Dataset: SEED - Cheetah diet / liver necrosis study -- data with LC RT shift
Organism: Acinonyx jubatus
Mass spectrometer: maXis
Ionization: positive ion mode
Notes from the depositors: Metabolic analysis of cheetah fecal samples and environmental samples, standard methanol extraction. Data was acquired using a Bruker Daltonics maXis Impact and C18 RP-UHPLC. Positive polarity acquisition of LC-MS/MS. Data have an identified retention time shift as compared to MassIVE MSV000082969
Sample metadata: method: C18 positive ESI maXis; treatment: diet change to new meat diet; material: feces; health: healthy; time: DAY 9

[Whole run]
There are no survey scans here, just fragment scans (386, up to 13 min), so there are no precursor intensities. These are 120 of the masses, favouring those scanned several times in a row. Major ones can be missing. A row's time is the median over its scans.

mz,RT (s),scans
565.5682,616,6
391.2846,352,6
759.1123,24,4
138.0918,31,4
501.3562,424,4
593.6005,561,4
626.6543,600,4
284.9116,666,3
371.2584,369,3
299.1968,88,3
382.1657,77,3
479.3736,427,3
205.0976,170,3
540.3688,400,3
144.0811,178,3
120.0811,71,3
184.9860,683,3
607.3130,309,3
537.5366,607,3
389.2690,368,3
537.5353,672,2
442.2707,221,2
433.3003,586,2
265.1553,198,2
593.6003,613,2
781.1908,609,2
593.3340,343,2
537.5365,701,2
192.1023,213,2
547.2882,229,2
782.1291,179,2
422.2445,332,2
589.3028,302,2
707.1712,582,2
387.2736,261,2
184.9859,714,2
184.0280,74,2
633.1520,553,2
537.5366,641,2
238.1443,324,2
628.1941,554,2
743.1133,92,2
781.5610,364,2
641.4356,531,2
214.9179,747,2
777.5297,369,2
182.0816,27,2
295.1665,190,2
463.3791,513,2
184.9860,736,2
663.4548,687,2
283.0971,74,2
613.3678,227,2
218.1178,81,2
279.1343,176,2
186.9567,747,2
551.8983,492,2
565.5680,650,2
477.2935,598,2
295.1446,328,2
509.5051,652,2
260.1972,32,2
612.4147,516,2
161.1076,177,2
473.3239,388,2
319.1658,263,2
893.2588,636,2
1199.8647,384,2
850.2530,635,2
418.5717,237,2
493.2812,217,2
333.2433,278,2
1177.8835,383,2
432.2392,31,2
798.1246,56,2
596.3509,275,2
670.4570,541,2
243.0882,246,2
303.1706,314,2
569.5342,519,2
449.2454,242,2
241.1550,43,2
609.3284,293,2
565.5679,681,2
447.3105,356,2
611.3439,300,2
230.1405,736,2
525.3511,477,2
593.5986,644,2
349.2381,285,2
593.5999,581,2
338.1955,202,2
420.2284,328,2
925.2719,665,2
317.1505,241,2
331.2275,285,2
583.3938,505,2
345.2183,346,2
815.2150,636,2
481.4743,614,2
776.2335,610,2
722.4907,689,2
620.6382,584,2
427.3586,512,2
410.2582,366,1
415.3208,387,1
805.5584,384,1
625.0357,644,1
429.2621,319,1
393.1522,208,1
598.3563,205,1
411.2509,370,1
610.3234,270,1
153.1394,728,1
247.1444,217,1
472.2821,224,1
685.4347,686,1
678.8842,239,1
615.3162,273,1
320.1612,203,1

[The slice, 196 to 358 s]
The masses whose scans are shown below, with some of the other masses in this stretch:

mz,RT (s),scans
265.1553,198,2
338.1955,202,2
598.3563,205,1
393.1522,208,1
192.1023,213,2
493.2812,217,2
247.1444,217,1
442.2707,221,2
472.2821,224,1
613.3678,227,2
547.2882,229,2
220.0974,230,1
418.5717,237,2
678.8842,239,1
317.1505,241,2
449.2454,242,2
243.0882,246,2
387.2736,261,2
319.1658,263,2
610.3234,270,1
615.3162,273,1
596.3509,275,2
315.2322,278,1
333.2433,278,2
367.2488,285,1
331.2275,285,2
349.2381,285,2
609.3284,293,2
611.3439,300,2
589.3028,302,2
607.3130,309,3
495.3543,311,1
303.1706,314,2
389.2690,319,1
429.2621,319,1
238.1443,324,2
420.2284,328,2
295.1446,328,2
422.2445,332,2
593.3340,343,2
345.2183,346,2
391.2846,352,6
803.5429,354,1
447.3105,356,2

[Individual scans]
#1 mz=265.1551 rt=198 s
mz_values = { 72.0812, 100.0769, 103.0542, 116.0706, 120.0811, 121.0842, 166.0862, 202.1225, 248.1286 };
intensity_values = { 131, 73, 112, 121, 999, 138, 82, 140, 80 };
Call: Ion formula C14H21N2O3+; adduct and structure open. Estimated probability 1.00. Class: Carboxylic acids and derivatives.
Peak formulas, by exact mass: m/z 72.0812 C4H10N+; m/z 100.0769 C5H10NO+; m/z 103.0542 C8H7+; m/z 116.0706 C5H10NO2+; m/z 120.0811 C8H10N+; m/z 166.0862 C9H12NO2+ (C5H9NO lost); m/z 202.1225 C13H16NO+ (CH5NO2 lost); m/z 248.1286 C14H18NO3+ (NH3 lost)

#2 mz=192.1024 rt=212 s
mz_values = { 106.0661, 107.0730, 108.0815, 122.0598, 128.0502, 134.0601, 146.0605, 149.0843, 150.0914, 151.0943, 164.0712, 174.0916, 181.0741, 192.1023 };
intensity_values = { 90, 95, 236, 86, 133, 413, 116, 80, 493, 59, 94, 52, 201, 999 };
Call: Ion formula C11H14NO2+; adduct and structure open. Estimated probability 1.00.
Peak formulas, by exact mass: m/z 106.0661 C7H8N+ (C4H6O2 lost); m/z 107.0730 C7H9N+•; m/z 108.0815 C7H10N+ (C4H4O2 lost); m/z 122.0598 C7H8NO+ (C4H6O lost); m/z 128.0502 C9H6N+; m/z 134.0601 C8H8NO+ (C3H6O lost); m/z 146.0605 C9H8NO+ (C2H6O lost); m/z 149.0843 C9H11NO+•; m/z 150.0914 C9H12NO+ (C2H2O lost); m/z 164.0712 C9H10NO2+ (C2H4 lost); m/z 174.0916 C11H12NO+ (H2O lost); m/z 192.1023 precursor

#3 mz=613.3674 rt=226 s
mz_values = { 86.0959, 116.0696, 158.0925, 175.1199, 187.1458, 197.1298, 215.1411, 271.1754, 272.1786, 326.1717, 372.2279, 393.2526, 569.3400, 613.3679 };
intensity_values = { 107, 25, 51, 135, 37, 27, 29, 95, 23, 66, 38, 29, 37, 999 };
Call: Likely formula C27H48N8O8 ([M+H]+, ion C27H49N8O8+). Estimated probability 0.93. Class: Polypeptides.
Peak formulas, by exact mass: m/z 86.0959 C5H12N+; m/z 158.0925 C6H12N3O2+; m/z 175.1199 C6H15N4O2+; m/z 197.1298 C10H17N2O2+; m/z 215.1411 C13H17N3+•; m/z 271.1754 C10H21N7O2+•; m/z 372.2279 C21H30N3O3+; m/z 569.3400 C25H45N8O7+ (C2H4O lost); m/z 613.3679 precursor

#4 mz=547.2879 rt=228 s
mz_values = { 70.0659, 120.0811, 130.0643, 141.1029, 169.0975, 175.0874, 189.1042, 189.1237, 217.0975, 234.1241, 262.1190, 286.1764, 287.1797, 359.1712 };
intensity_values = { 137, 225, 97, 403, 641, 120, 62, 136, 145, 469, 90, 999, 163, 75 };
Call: Likely formula C26H38N6O7 ([M+H]+, ion C26H39N6O7+). Estimated probability 0.99. Class: Polypeptides.
Possible structures for C26H38N6O7 [M+H]+ (probability): CC(NC(=O)C1CCCN1C(=O)C(Cc1ccccc1)NC(=O)C(N)CC(N)=O)C(=O)NC(C(=O)O)C(C)C (in silico) 0.23; other 0.77
Peak formulas, by exact mass: m/z 70.0659 C4H8N+; m/z 120.0811 C8H10N+; m/z 141.1029 C7H13N2O+; m/z 169.0975 C8H13N2O2+; m/z 175.0874 C10H11N2O+; m/z 189.1237 C8H17N2O3+; m/z 217.0975 C12H13N2O2+; m/z 234.1241 C12H16N3O2+; m/z 262.1190 C13H16N3O3+; m/z 286.1764 C13H24N3O4+; m/z 359.1712 C18H23N4O4+

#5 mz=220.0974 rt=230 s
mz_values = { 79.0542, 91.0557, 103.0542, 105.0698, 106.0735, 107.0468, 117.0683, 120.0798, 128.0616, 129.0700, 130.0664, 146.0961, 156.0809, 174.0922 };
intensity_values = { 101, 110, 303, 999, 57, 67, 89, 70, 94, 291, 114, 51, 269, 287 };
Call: Ion formula C12H14NO3+; adduct and structure open. Estimated probability 0.99. Class: Carboxylic acids and derivatives.
Peak formulas, by exact mass: m/z 79.0542 C6H7+; m/z 103.0542 C8H7+; m/z 105.0698 C8H9+; m/z 129.0700 C10H9+ (C2H5NO3 lost); m/z 146.0961 C10H12N+ (C2H2O3 lost); m/z 156.0809 C11H10N+ (CH2O2 + H2O lost); m/z 174.0922 C11H12NO+ (CH2O2 lost)

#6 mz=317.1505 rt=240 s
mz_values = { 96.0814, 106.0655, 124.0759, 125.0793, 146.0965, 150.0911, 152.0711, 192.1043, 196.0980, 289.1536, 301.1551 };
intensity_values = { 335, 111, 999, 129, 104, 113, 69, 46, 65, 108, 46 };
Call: Likely formula C17H20N2O4 ([M+H]+, ion C17H21N2O4+). Estimated probability 0.91. Class: Carboxylic acids and derivatives.
Peak formulas, by exact mass: m/z 96.0814 C6H10N+; m/z 106.0655 C7H8N+; m/z 124.0759 C7H10NO+; m/z 146.0965 C10H12N+; m/z 150.0911 C9H12NO+; m/z 152.0711 C8H10NO2+; m/z 196.0980 C10H14NO3+; m/z 289.1536 C16H21N2O3+ (CO lost)

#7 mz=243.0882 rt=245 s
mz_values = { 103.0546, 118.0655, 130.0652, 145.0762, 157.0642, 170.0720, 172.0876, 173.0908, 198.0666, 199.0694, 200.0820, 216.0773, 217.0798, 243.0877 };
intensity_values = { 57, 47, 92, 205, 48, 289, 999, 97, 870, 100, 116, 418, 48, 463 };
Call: [M+H]+ of lumichrome (C12H10N4O2); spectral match. Cc1cc2nc3nc(O)nc(O)c3nc2cc1C. (Pteridines and derivatives).
Peak formulas, by exact mass: m/z 103.0546 C8H7+; m/z 118.0655 C8H8N+; m/z 130.0652 C9H8N+; m/z 145.0762 C9H9N2+ (C3H2N2O2 lost); m/z 170.0720 C10H8N3+ (C2H3NO2 lost); m/z 172.0876 C10H10N3+ (C2HNO2 lost); m/z 198.0666 C11H8N3O+ (CH3NO lost); m/z 200.0820 C11H10N3O+ (HNCO lost); m/z 216.0773 C11H10N3O2+ (HCN lost); m/z 243.0877 precursor

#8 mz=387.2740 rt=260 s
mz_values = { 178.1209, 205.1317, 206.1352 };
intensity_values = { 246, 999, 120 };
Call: Ion formula C20H36N4NaO2+; adduct and structure open. Estimated probability 0.98.
Peak formulas, by exact mass: m/z 178.1209 C9H17NNaO+; m/z 205.1317 C10H18N2NaO+

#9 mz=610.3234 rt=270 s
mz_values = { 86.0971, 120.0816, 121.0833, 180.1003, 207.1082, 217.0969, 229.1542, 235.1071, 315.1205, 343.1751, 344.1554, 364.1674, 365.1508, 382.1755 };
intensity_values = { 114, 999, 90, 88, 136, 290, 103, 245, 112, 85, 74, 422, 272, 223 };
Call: Likely formula C32H43N5O7 ([M+H]+, ion C32H44N5O7+). Estimated probability 0.95. Class: Polypeptides.
Possible structures for C32H43N5O7 [M+H]+ (probability): CC(C)CC(NC(=O)C(Cc1ccccc1)NC(=O)C(CO)NC(=O)C(N)Cc1ccccc1)C(=O)N1CCCC1C(=O)O (in silico) 0.14; CCC(C)C(NC(=O)C(Cc1ccccc1)NC(=O)C(CO)NC(=O)C(N)Cc1ccccc1)C(=O)N1CCCC1C(=O)O (in silico) 0.10; other 0.76
Peak formulas, by exact mass: m/z 86.0971 C5H12N+; m/z 120.0816 C8H10N+; m/z 207.1082 C6H15N4O4+; m/z 217.0969 C12H13N2O2+; m/z 315.1205 C13H19N2O7+; m/z 343.1751 C17H27O7+; m/z 344.1554 C13H22N5O6+; m/z 364.1674 C21H22N3O3+; m/z 365.1508 C21H21N2O4+; m/z 382.1755 C21H24N3O4+

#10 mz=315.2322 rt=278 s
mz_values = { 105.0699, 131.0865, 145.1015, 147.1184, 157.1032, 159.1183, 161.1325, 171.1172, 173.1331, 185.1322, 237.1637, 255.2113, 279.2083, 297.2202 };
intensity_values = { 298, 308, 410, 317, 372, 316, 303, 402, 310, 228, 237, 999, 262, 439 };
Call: Ion formula C21H31O2+; adduct and structure open. Estimated probability 0.99.
Possible structures for C21H32O3 [M+H-H2O]+ (probability): 17alpha-hydroxypregnenolone, CC(=O)C1(O)CCC2C3CC=C4CC(O)CCC4(C)C3CCC21C 0.22; 12-hydroxypregnane-3,20-dione, CC(=O)C1CCC2C3CCC4CC(=O)CCC4(C)C3CC(O)C12C 0.05; other 0.73
Peak formulas, by exact mass: m/z 105.0699 C8H9+; m/z 131.0865 C10H11+; m/z 145.1015 C11H13+; m/z 161.1325 C12H17+; m/z 171.1172 C13H15+; m/z 173.1331 C13H17+; m/z 185.1322 C14H17+; m/z 237.1637 C18H21+; m/z 255.2113 C19H27+ (C2H4O2 lost); m/z 297.2202 C21H29O+ (H2O lost)

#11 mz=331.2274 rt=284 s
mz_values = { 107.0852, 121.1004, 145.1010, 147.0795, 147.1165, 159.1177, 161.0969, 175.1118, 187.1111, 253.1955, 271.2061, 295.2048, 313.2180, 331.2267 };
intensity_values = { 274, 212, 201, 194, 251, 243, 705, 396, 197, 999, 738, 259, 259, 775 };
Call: Ion formula C21H31O3+; adduct and structure open. Estimated probability 1.00.
Peak formulas, by exact mass: m/z 107.0852 C8H11+; m/z 145.1010 C11H13+; m/z 147.1165 C11H15+; m/z 159.1177 C12H15+; m/z 161.0969 C11H13O+; m/z 175.1118 C12H15O+; m/z 187.1111 C13H15O+; m/z 253.1955 C19H25+ (C2H6O3 lost); m/z 271.2061 C19H27O+ (C2H4O2 lost); m/z 295.2048 C21H27O+ (2 H2O lost); m/z 313.2180 C21H29O2+ (H2O lost); m/z 331.2267 precursor

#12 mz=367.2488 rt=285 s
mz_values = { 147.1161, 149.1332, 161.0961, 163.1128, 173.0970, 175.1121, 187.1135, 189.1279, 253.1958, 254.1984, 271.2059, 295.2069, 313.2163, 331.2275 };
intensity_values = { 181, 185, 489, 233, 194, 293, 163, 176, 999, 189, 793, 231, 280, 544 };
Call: [M+H]+ of C21H34O5; best candidate, uncertain: Cortolone, CC12CCC(O)CC1CCC1C2C(=O)CC2(C)C1CCC2(O)C(O)CO. Estimated probability 0.56. Class: Steroids and steroid derivatives.
Possible structures for C21H34O5 [M+H]+ (probability): Cortolone, CC12CCC(O)CC1CCC1C2C(=O)CC2(C)C1CCC2(O)C(O)CO 0.56; other 0.44
Peak formulas, by exact mass: m/z 149.1332 C11H17+; m/z 161.0961 C11H13O+; m/z 163.1128 C11H15O+; m/z 173.0970 C12H13O+; m/z 175.1121 C12H15O+; m/z 189.1279 C13H17O+; m/z 253.1958 C19H25+; m/z 271.2059 C19H27O+; m/z 295.2069 C21H27O+; m/z 313.2163 C21H29O2+ (3 H2O lost); m/z 331.2275 C21H31O3+ (2 H2O lost)

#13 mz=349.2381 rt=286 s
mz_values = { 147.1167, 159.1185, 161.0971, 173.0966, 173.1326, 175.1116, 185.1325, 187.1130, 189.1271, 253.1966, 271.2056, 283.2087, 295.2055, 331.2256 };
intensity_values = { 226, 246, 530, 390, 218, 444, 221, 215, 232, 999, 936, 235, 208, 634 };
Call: Elutes with scan 12, and the two masses fit one molecule, C21H34O5, as [M+H]+ there and [M+H-H2O]+ here. So this ion is probably C21H33O4+.
Peak formulas, by exact mass: m/z 147.1167 C11H15+; m/z 161.0971 C11H13O+; m/z 173.0966 C12H13O+; m/z 173.1326 C13H17+; m/z 175.1116 C12H15O+; m/z 185.1325 C14H17+; m/z 187.1130 C13H15O+; m/z 189.1271 C13H17O+; m/z 253.1966 C19H25+; m/z 271.2056 C19H27O+ (C2H6O3 lost); m/z 295.2055 C21H27O+ (3 H2O lost); m/z 331.2256 C21H31O3+ (H2O lost)

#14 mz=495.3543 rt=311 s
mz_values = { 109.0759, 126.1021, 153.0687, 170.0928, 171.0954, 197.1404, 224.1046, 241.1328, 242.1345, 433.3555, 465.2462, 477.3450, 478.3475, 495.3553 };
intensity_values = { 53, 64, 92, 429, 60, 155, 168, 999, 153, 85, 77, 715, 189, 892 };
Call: Likely formula C26H46N4O5 ([M+H]+, ion C26H47N4O5+). Estimated probability 0.97.
Possible structures for C26H46N4O5 [M+H]+ (probability): CCCCCCCCCCCCCC(O)CC(=O)NCCC(=O)NC(Cc1cncn1C)C(=O)O (in silico) 0.06; Cn1cncc1CC(NC(=O)CCNC(=O)CCCCCCCCCCCCCCCO)C(=O)O (in silico) 0.04; other 0.90
Peak formulas, by exact mass: m/z 109.0759 C6H9N2+; m/z 126.1021 C6H12N3+; m/z 170.0928 C7H12N3O2+; m/z 197.1404 C9H17N4O+; m/z 241.1328 C15H17N2O+; m/z 433.3555 C25H45N4O2+ (CH2O3 lost); m/z 477.3450 C26H45N4O4+ (H2O lost); m/z 495.3553 precursor

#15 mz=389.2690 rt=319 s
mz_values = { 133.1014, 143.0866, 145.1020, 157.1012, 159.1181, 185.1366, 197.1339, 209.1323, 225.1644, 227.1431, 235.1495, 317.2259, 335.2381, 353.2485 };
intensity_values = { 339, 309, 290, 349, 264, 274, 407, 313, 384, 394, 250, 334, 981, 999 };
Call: Ion formula C24H37O4+; adduct and structure open. Estimated probability 1.00. Class: Steroids and steroid derivatives.
Peak formulas, by exact mass: m/z 133.1014 C10H13+; m/z 143.0866 C11H11+; m/z 145.1020 C11H13+; m/z 157.1012 C12H13+; m/z 159.1181 C12H15+; m/z 197.1339 C15H17+; m/z 209.1323 C16H17+; m/z 225.1644 C17H21+; m/z 227.1431 C16H19O+; m/z 317.2259 C24H29+; m/z 335.2381 C24H31O+ (3 H2O lost); m/z 353.2485 C24H33O2+ (2 H2O lost)

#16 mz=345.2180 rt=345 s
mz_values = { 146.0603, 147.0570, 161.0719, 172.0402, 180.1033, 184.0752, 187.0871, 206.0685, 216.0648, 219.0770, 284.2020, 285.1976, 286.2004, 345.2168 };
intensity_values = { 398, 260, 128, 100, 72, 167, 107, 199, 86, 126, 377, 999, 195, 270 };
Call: Likely formula C20H28N2O3 ([M+H]+, ion C20H29N2O3+). Estimated probability 0.85.
Peak formulas, by exact mass: m/z 146.0603 C9H8NO+; m/z 161.0719 C9H9N2O+; m/z 172.0402 C10H6NO2+; m/z 180.1033 C10H14NO2+; m/z 184.0752 C12H10NO+; m/z 187.0871 C11H11N2O+; m/z 206.0685 C10H10N2O3+•; m/z 216.0648 C12H10NO3+; m/z 219.0770 C11H11N2O3+; m/z 284.2020 C19H26NO+ (CH3NO2 lost); m/z 285.1976 C18H25N2O+ (C2H4O2 lost); m/z 345.2168 precursor

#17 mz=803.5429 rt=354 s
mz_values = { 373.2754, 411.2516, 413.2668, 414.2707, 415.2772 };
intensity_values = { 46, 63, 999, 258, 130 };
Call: Ion formula C48H76NaO8+; adduct and structure open. Estimated probability 1.00. Class: Steroids and steroid derivatives.
Peak formulas, by exact mass: m/z 373.2754 C24H37O3+; m/z 413.2668 C24H38NaO4+

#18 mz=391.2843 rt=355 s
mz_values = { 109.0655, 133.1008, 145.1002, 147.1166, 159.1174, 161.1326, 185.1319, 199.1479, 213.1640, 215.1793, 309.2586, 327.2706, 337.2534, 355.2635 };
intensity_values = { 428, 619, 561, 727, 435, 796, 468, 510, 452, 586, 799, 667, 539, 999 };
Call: Tentative: 12-Ketolithocholic acid (C24H38O4, [M+H]+), CC(CCC(=O)O)C1CCC2C3CCC4CC(O)CCC4(C)C3CC(=O)C12C, or a close isomer. Compound class: Lipids and lipid-like molecules > Steroids and steroid derivatives.
Peak formulas, by exact mass: m/z 133.1008 C10H13+; m/z 147.1166 C11H15+; m/z 159.1174 C12H15+; m/z 161.1326 C12H17+; m/z 185.1319 C14H17+; m/z 199.1479 C15H19+; m/z 213.1640 C16H21+; m/z 215.1793 C16H23+; m/z 309.2586 C23H33+; m/z 327.2706 C23H35O+ (CH2O2 + H2O lost); m/z 337.2534 C24H33O+ (3 H2O lost); m/z 355.2635 C24H35O2+ (2 H2O lost)

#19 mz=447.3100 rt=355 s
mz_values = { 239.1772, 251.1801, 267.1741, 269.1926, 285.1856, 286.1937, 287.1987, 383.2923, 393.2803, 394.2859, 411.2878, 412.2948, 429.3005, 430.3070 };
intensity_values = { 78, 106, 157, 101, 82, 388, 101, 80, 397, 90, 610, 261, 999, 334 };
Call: Ion formula C27H43O5+; adduct and structure open. Estimated probability 0.99. Class: Steroids and steroid derivatives.
Peak formulas, by exact mass: m/z 285.1856 C19H25O2+; m/z 286.1937 C19H26O2+•; m/z 393.2803 C27H37O2+ (3 H2O lost); m/z 429.3005 C27H41O4+ (H2O lost); m/z 430.3070 C27H42O4+•

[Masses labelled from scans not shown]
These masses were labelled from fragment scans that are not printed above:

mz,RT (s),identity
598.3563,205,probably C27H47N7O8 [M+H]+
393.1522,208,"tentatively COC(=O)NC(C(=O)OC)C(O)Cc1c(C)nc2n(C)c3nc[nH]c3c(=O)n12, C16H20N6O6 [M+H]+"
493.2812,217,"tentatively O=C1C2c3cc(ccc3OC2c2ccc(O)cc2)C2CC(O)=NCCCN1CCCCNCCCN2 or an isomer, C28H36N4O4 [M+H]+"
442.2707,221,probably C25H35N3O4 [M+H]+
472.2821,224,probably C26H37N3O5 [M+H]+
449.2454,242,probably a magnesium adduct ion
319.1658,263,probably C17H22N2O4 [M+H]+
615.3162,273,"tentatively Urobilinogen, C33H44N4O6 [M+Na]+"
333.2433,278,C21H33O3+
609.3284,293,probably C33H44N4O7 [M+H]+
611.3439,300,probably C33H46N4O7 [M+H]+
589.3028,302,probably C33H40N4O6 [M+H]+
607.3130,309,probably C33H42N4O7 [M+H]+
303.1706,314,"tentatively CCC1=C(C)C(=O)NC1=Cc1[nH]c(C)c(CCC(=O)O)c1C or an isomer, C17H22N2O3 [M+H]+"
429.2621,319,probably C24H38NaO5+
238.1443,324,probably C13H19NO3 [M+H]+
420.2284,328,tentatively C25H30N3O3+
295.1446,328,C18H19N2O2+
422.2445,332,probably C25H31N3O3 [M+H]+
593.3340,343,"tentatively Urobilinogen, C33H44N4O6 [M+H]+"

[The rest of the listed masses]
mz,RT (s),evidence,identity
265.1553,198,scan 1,C14H21N2O3+
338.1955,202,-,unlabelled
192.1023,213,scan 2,C11H14NO2+
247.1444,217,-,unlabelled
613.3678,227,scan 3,probably C27H48N8O8 [M+H]+
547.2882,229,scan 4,probably C26H38N6O7 [M+H]+
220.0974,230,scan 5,C12H14NO3+
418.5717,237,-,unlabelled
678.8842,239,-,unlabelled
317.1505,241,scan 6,probably C17H20N2O4 [M+H]+
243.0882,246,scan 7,"putatively lumichrome, C12H10N4O2 [M+H]+"
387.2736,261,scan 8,C20H36N4NaO2+
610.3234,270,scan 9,probably C32H43N5O7 [M+H]+
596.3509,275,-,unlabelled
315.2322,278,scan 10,C21H31O2+
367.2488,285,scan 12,"tentatively Cortolone, C21H34O5 [M+H]+"
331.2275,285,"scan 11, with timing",probably [M+H-2H2O]+ of the molecule that gives 367.2488 (tentatively Cortolone)
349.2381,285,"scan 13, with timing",probably [M+H-H2O]+ of the molecule that gives 367.2488 (tentatively Cortolone)
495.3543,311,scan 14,probably C26H46N4O5 [M+H]+
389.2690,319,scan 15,C24H37O4+
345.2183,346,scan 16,probably C20H28N2O3 [M+H]+
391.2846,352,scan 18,"tentatively 12-Ketolithocholic acid or an isomer, C24H38O4 [M+H]+"
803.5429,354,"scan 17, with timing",probably [2M+Na]+ of the molecule that gives 391.2846 (tentatively 12-Ketolithocholic acid or an isomer)
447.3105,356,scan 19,C27H43O5+

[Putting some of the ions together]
- At 285 s, 3 masses probably come from one molecule, tentatively Cortolone (C21H34O5): 367.2488 [M+H]+, 349.2381 [M+H-H2O]+ and 331.2275 [M+H-2H2O]+.
- At 352 s, 2 masses probably come from one molecule, tentatively 12-Ketolithocholic acid or an isomer (C24H38O4): 391.2846 [M+H]+ and 803.5429 [2M+Na]+.